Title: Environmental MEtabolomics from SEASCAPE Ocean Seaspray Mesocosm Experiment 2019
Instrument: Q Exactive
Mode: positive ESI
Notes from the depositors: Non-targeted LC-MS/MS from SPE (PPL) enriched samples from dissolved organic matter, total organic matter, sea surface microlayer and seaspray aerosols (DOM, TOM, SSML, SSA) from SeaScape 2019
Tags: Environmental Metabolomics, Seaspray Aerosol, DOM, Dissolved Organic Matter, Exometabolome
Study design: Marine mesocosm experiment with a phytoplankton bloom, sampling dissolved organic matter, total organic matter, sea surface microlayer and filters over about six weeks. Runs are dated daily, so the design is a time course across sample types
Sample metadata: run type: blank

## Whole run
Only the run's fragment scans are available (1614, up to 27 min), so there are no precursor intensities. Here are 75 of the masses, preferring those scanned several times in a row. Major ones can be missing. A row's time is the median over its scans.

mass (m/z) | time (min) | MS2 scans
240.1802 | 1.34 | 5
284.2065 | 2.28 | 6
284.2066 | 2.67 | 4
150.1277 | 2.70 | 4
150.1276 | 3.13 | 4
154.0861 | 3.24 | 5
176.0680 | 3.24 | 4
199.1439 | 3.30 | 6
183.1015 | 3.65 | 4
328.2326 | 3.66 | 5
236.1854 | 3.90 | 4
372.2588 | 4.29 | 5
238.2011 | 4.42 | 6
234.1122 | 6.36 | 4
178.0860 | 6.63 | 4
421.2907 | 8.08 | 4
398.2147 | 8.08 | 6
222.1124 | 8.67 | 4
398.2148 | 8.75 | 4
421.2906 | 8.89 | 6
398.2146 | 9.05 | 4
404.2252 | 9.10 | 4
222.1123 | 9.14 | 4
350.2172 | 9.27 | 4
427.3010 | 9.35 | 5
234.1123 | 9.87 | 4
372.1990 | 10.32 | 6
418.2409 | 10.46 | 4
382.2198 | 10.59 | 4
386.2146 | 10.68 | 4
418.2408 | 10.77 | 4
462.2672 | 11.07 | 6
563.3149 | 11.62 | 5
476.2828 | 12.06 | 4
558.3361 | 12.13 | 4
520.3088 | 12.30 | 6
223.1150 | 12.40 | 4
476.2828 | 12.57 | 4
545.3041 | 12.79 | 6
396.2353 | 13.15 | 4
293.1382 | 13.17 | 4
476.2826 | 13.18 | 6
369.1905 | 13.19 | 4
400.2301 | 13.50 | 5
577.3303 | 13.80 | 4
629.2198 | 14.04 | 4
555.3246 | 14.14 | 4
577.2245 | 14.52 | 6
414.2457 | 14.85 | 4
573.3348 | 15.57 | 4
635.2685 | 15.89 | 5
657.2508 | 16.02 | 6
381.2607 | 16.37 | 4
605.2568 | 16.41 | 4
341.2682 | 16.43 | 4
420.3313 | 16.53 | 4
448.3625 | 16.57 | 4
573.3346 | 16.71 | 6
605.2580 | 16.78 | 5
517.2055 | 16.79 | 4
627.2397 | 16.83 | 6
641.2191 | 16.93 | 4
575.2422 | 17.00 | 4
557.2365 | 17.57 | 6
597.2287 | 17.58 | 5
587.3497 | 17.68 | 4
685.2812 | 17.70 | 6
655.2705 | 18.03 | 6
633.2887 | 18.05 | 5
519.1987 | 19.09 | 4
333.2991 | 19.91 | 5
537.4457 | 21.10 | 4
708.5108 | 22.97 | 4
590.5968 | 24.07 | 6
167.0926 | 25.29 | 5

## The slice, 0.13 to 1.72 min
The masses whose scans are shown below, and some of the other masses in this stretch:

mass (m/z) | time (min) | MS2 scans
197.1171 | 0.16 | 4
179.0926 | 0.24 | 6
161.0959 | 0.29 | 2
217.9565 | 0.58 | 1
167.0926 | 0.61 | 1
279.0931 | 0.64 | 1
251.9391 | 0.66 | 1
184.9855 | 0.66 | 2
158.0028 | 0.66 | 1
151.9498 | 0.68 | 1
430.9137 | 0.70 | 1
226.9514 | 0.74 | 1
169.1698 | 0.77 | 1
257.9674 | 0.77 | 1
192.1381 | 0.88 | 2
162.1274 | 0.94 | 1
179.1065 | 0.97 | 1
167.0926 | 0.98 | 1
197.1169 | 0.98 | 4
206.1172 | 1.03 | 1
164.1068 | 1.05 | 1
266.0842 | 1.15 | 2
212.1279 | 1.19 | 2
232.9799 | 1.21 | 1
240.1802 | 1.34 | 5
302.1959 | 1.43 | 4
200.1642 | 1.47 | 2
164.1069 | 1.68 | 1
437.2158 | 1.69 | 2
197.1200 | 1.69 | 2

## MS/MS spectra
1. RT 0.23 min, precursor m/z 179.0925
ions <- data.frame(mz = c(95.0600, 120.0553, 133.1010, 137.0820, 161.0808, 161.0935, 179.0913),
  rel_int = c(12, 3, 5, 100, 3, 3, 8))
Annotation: The ion is C8H11N4O+. Estimated probability 1.00.
Annotated peaks: 179.0913 C8H11N4O+ precursor; 137.0820 C6H9N4+ (loss of C2H2O); 95.0600 C5H7N2+ (loss of C3H4N2O)

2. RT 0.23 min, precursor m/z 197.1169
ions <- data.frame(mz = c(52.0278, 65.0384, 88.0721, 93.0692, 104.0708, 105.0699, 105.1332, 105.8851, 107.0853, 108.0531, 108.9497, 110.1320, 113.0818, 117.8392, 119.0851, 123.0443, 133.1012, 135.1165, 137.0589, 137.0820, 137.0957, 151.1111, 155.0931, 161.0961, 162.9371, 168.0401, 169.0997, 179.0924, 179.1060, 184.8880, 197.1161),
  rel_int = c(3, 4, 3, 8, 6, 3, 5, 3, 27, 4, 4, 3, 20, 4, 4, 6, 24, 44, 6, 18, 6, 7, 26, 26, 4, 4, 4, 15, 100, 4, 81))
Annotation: C11H16O3, [M+H]+: Loliolide or an isomer (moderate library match). CC1(C)CC(O)CC2(C)OC(=O)C=C12. (Benzofurans).
Annotated peaks: 197.1161 C11H17O3+ precursor; 179.1060 C11H15O2+ (loss of H2O); 161.0961 C11H13O+ (loss of 2 H2O); 151.1111 C10H15O+ (loss of CH2O2); 137.0957 C9H13O+ (loss of C2H4O2); 137.0589 C8H9O2+ (loss of C3H8O); 135.1165 C10H15+ (loss of CH2O3); 133.1012 C10H13+ (loss of CH2O2 + H2O); 123.0443 C7H7O2+ (loss of C4H10O); 119.0851 C9H11+ (loss of C2H6O3); 107.0853 C8H11+ (loss of C3H6O3); 105.0699 C8H9+ (loss of C3H8O3); 93.0692 C7H9+

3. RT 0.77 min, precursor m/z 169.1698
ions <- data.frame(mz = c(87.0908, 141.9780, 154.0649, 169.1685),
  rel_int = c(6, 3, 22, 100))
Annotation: Best ion formula, uncertain: C10H21N2+.

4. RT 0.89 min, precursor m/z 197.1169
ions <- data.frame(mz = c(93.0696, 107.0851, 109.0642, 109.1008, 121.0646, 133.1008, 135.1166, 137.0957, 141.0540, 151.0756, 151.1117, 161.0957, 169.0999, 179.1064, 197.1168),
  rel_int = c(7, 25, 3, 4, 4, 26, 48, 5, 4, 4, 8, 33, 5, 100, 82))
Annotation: [M+H]+, C11H16O3, CC1(C)CC(O)CC2(C)OC(=O)C=C12, Loliolide [level 2]. Class: Benzofurans.
Annotated peaks: 197.1168 C11H17O3+ precursor; 179.1064 C11H15O2+ (loss of H2O); 161.0957 C11H13O+ (loss of 2 H2O); 151.1117 C10H15O+ (loss of CH2O2); 151.0756 C9H11O2+ (loss of C2H6O); 137.0957 C9H13O+ (loss of C2H4O2); 135.1166 C10H15+ (loss of CH2O3); 133.1008 C10H13+ (loss of CH2O2 + H2O); 121.0646 C8H9O+ (loss of C3H8O2); 109.1008 C8H13+ (loss of C3H4O3); 109.0642 C7H9O+ (loss of C4H8O2); 107.0851 C8H11+ (loss of C3H6O3); 93.0696 C7H9+

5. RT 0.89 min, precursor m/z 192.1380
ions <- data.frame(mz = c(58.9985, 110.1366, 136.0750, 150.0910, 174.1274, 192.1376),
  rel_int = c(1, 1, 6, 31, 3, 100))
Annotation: Ion C12H18NO+, likely [M+H]+ of C12H17NO; structure open. Estimated probability 0.91.
Annotated peaks: 192.1376 C12H18NO+ precursor; 174.1274 C12H16N+ (loss of H2O); 150.0910 C9H12NO+ (loss of C3H6); 136.0750 C8H10NO+ (loss of C4H8)

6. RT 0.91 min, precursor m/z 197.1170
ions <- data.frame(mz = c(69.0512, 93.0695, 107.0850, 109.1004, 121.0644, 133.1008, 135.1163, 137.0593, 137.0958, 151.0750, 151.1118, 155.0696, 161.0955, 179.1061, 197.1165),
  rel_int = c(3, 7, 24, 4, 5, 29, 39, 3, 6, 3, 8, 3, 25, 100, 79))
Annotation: Neutral formula C11H16O3 ([M+H]+); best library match Loliolide, SMILES CC1(C)CC(O)CC2(C)OC(=O)C=C12. Belongs to Organoheterocyclic compounds / Benzofurans.
Annotated peaks: 197.1165 C11H17O3+ precursor; 179.1061 C11H15O2+ (loss of H2O); 161.0955 C11H13O+ (loss of 2 H2O); 151.1118 C10H15O+ (loss of CH2O2); 151.0750 C9H11O2+ (loss of C2H6O); 137.0958 C9H13O+ (loss of C2H4O2); 137.0593 C8H9O2+ (loss of C3H8O); 135.1163 C10H15+ (loss of CH2O3); 133.1008 C10H13+ (loss of CH2O2 + H2O); 121.0644 C8H9O+ (loss of C3H8O2); 109.1004 C8H13+ (loss of C3H4O3); 107.0850 C8H11+ (loss of C3H6O3); 93.0695 C7H9+

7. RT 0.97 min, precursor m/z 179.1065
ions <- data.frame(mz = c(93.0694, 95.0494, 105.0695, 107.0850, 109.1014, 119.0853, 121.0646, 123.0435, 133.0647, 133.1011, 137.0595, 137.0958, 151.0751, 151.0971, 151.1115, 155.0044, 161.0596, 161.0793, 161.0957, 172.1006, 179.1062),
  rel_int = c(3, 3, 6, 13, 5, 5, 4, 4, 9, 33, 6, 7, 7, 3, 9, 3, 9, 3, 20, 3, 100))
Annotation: The ion is C11H15O2+. Estimated probability 1.00.
Annotated peaks: 179.1062 C11H15O2+ precursor; 161.0957 C11H13O+ (loss of H2O); 151.1115 C10H15O+ (loss of CO); 151.0751 C9H11O2+ (loss of C2H4); 137.0958 C9H13O+ (loss of C2H2O); 137.0595 C8H9O2+ (loss of C3H6); 133.1011 C10H13+ (loss of CH2O2); 133.0647 C9H9O+ (loss of C2H6O); 123.0435 C7H7O2+ (loss of C4H8); 121.0646 C8H9O+ (loss of C3H6O); 119.0853 C9H11+ (loss of C2H4O2); 109.1014 C8H13+ (loss of C3H2O2); 107.0850 C8H11+ (loss of C3H4O2); 105.0695 C8H9+ (loss of C3H6O2); 95.0494 C6H7O+ (loss of C5H8O); 93.0694 C7H9+ (loss of C4H6O2)

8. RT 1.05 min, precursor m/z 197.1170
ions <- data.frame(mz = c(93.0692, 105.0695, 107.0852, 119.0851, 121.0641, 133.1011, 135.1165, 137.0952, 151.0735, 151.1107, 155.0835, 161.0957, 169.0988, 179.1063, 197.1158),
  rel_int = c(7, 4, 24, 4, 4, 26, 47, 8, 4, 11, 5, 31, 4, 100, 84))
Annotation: [M+H]+, C11H16O3, CC1(C)CC(O)CC2(C)OC(=O)C=C12, Loliolide [level 2] No standard was run, so an isomer is possible. (Organoheterocyclic compounds / Benzofurans).
Annotated peaks: 197.1158 C11H17O3+ precursor; 179.1063 C11H15O2+ (loss of H2O); 161.0957 C11H13O+ (loss of 2 H2O); 151.1107 C10H15O+ (loss of CH2O2); 137.0952 C9H13O+ (loss of C2H4O2); 135.1165 C10H15+ (loss of CH2O3); 133.1011 C10H13+ (loss of CH2O2 + H2O); 121.0641 C8H9O+ (loss of C3H8O2); 119.0851 C9H11+ (loss of C2H6O3); 107.0852 C8H11+ (loss of C3H6O3); 105.0695 C8H9+ (loss of C3H8O3); 93.0692 C7H9+

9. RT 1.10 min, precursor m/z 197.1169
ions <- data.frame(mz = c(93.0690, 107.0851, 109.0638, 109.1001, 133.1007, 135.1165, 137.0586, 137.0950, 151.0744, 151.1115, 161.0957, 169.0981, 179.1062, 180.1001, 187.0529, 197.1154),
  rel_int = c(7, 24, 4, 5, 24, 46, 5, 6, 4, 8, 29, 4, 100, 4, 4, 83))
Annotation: Putatively Loliolide (C11H16O3, [M+H]+): C12=CC(=O)OC1(C)CC(O)CC2(C)C. (Organoheterocyclic compounds > Benzofurans).
Annotated peaks: 197.1154 C11H17O3+ precursor; 179.1062 C11H15O2+ (loss of H2O); 161.0957 C11H13O+ (loss of 2 H2O); 151.1115 C10H15O+ (loss of CH2O2); 151.0744 C9H11O2+ (loss of C2H6O); 137.0950 C9H13O+ (loss of C2H4O2); 137.0586 C8H9O2+ (loss of C3H8O); 135.1165 C10H15+ (loss of CH2O3); 133.1007 C10H13+ (loss of CH2O2 + H2O); 109.1001 C8H13+ (loss of C3H4O3); 109.0638 C7H9O+ (loss of C4H8O2); 107.0851 C8H11+ (loss of C3H6O3); 93.0690 C7H9+

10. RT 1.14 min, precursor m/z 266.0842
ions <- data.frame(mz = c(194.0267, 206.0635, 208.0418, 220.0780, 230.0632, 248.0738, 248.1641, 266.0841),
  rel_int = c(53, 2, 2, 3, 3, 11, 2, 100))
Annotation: The ion is C13H16NO3S+. Estimated probability 0.99.
Annotated peaks: 266.0841 C13H16NO3S+ precursor; 248.0738 C13H14NO2S+ (loss of H2O); 230.0632 C13H12NOS+ (loss of 2 H2O); 220.0780 C12H14NOS+ (loss of CH2O2); 194.0267 C9H8NO2S+ (loss of C4H8O)

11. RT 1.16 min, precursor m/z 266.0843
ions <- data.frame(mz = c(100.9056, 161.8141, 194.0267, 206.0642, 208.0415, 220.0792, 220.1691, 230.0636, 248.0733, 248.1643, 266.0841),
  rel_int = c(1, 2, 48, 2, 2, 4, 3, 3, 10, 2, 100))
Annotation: The ion is C13H16NO3S+. Estimated probability 0.99.
Annotated peaks: 266.0841 C13H16NO3S+ precursor; 248.0733 C13H14NO2S+ (loss of H2O); 230.0636 C13H12NOS+ (loss of 2 H2O); 220.0792 C12H14NOS+ (loss of CH2O2); 194.0267 C9H8NO2S+ (loss of C4H8O)

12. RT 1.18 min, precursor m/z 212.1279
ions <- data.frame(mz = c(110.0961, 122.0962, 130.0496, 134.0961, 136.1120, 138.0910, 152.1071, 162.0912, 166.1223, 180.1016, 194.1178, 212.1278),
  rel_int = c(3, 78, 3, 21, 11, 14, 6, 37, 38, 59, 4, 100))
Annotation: Ion C11H18NO3+, likely [M+H]+ of C11H17NO3; structure open. Estimated probability 0.96.
Annotated peaks: 212.1278 C11H18NO3+ precursor; 194.1178 C11H16NO2+ (loss of H2O); 180.1016 C10H14NO2+ (loss of CH4O); 166.1223 C10H16NO+ (loss of CH2O2); 162.0912 C10H12NO+; 152.1071 C9H14NO+ (loss of C2H4O2); 138.0910 C8H12NO+ (loss of C3H6O2); 136.1120 C9H14N+ (loss of C2H4O3); 134.0961 C9H12N+ (loss of C2H6O3); 130.0496 C5H8NO3+ (loss of C6H10); 122.0962 C8H12N+ (loss of C3H6O3)

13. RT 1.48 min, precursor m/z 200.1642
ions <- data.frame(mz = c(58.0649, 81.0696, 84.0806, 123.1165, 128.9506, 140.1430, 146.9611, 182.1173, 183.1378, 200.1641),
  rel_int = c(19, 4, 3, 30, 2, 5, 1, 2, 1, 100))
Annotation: The ion is C11H22NO2+. Estimated probability 1.00.
Annotated peaks: 200.1641 C11H22NO2+ precursor; 183.1378 C11H19O2+ (loss of NH3); 140.1430 C9H18N+ (loss of C2H4O2); 123.1165 C9H15+ (loss of C2H7NO2); 84.0806 C5H10N+; 81.0696 C6H9+; 58.0649 C3H8N+

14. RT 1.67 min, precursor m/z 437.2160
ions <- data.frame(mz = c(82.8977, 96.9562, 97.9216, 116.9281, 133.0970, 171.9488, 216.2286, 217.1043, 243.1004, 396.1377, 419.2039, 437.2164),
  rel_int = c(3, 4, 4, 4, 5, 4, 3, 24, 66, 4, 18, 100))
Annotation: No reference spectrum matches. Formula: undetermined. Mass differences fit H2O to 419.2039. By mass alone: 133.0970 C5H13N2O2+.

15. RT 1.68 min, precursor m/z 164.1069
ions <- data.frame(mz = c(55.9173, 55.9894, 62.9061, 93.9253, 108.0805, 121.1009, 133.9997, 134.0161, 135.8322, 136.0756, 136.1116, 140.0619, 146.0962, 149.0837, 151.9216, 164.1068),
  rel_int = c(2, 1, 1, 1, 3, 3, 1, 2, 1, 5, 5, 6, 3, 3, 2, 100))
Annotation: Ion C10H14NO+, likely [M+H]+ of C10H13NO; structure open. Estimated probability 0.80.
Chance of each structure for C10H13NO [M+H]+: 3-amino-4-methyl-2-prop-2-enylcyclohexa-2,4-dien-1-one, C=CCC1=C(N)C(C)=CCC1=O (0.12); Kairine, CN1CCCc2cccc(O)c21 (0.05); 3-ethylidene-5,6,7,8-tetrahydroindolizin-2-one, CC=C1C(=O)C=C2CCCCN21 (0.05); something else (0.78)
Annotated peaks: 164.1068 C10H14NO+ precursor; 149.0837 C9H11NO+•; 146.0962 C10H12N+ (loss of H2O); 136.1116 C9H14N+ (loss of CO); 136.0756 C8H10NO+ (loss of C2H4); 121.1009 C9H13+ (loss of HNCO); 108.0805 C7H10N+ (loss of C3H4O)

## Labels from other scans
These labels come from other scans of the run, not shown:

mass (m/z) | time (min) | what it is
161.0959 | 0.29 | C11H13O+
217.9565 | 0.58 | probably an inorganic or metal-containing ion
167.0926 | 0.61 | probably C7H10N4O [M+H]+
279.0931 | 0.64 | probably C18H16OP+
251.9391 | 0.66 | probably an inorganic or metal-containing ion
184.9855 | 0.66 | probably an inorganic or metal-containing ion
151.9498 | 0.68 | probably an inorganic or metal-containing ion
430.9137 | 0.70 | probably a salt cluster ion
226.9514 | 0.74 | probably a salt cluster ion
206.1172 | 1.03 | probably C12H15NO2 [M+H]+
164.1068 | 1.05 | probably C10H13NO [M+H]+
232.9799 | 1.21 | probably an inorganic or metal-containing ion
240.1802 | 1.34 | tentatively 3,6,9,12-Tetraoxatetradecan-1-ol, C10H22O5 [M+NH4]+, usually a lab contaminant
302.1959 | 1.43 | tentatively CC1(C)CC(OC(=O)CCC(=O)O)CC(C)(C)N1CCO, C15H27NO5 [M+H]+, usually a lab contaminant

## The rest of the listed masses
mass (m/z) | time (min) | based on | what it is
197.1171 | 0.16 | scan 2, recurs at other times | tentatively Loliolide or an isomer, C11H16O3 [M+H]+ (perhaps background, or a peak's tail)
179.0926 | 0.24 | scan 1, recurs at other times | C8H11N4O+ (perhaps background, or a peak's tail)
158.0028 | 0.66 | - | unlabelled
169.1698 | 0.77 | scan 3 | tentatively C10H21N2+
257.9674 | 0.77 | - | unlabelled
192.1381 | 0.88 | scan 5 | probably C12H17NO [M+H]+
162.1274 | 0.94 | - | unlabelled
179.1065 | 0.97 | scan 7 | C11H15O2+
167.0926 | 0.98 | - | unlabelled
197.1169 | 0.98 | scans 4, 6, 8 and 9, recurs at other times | putatively Loliolide, C11H16O3 [M+H]+ (perhaps background, or a peak's tail)
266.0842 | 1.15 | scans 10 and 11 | C13H16NO3S+
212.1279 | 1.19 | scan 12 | probably C11H17NO3 [M+H]+
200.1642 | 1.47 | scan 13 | C11H22NO2+
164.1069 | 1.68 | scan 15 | probably C10H13NO [M+H]+
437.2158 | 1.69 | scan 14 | unlabelled
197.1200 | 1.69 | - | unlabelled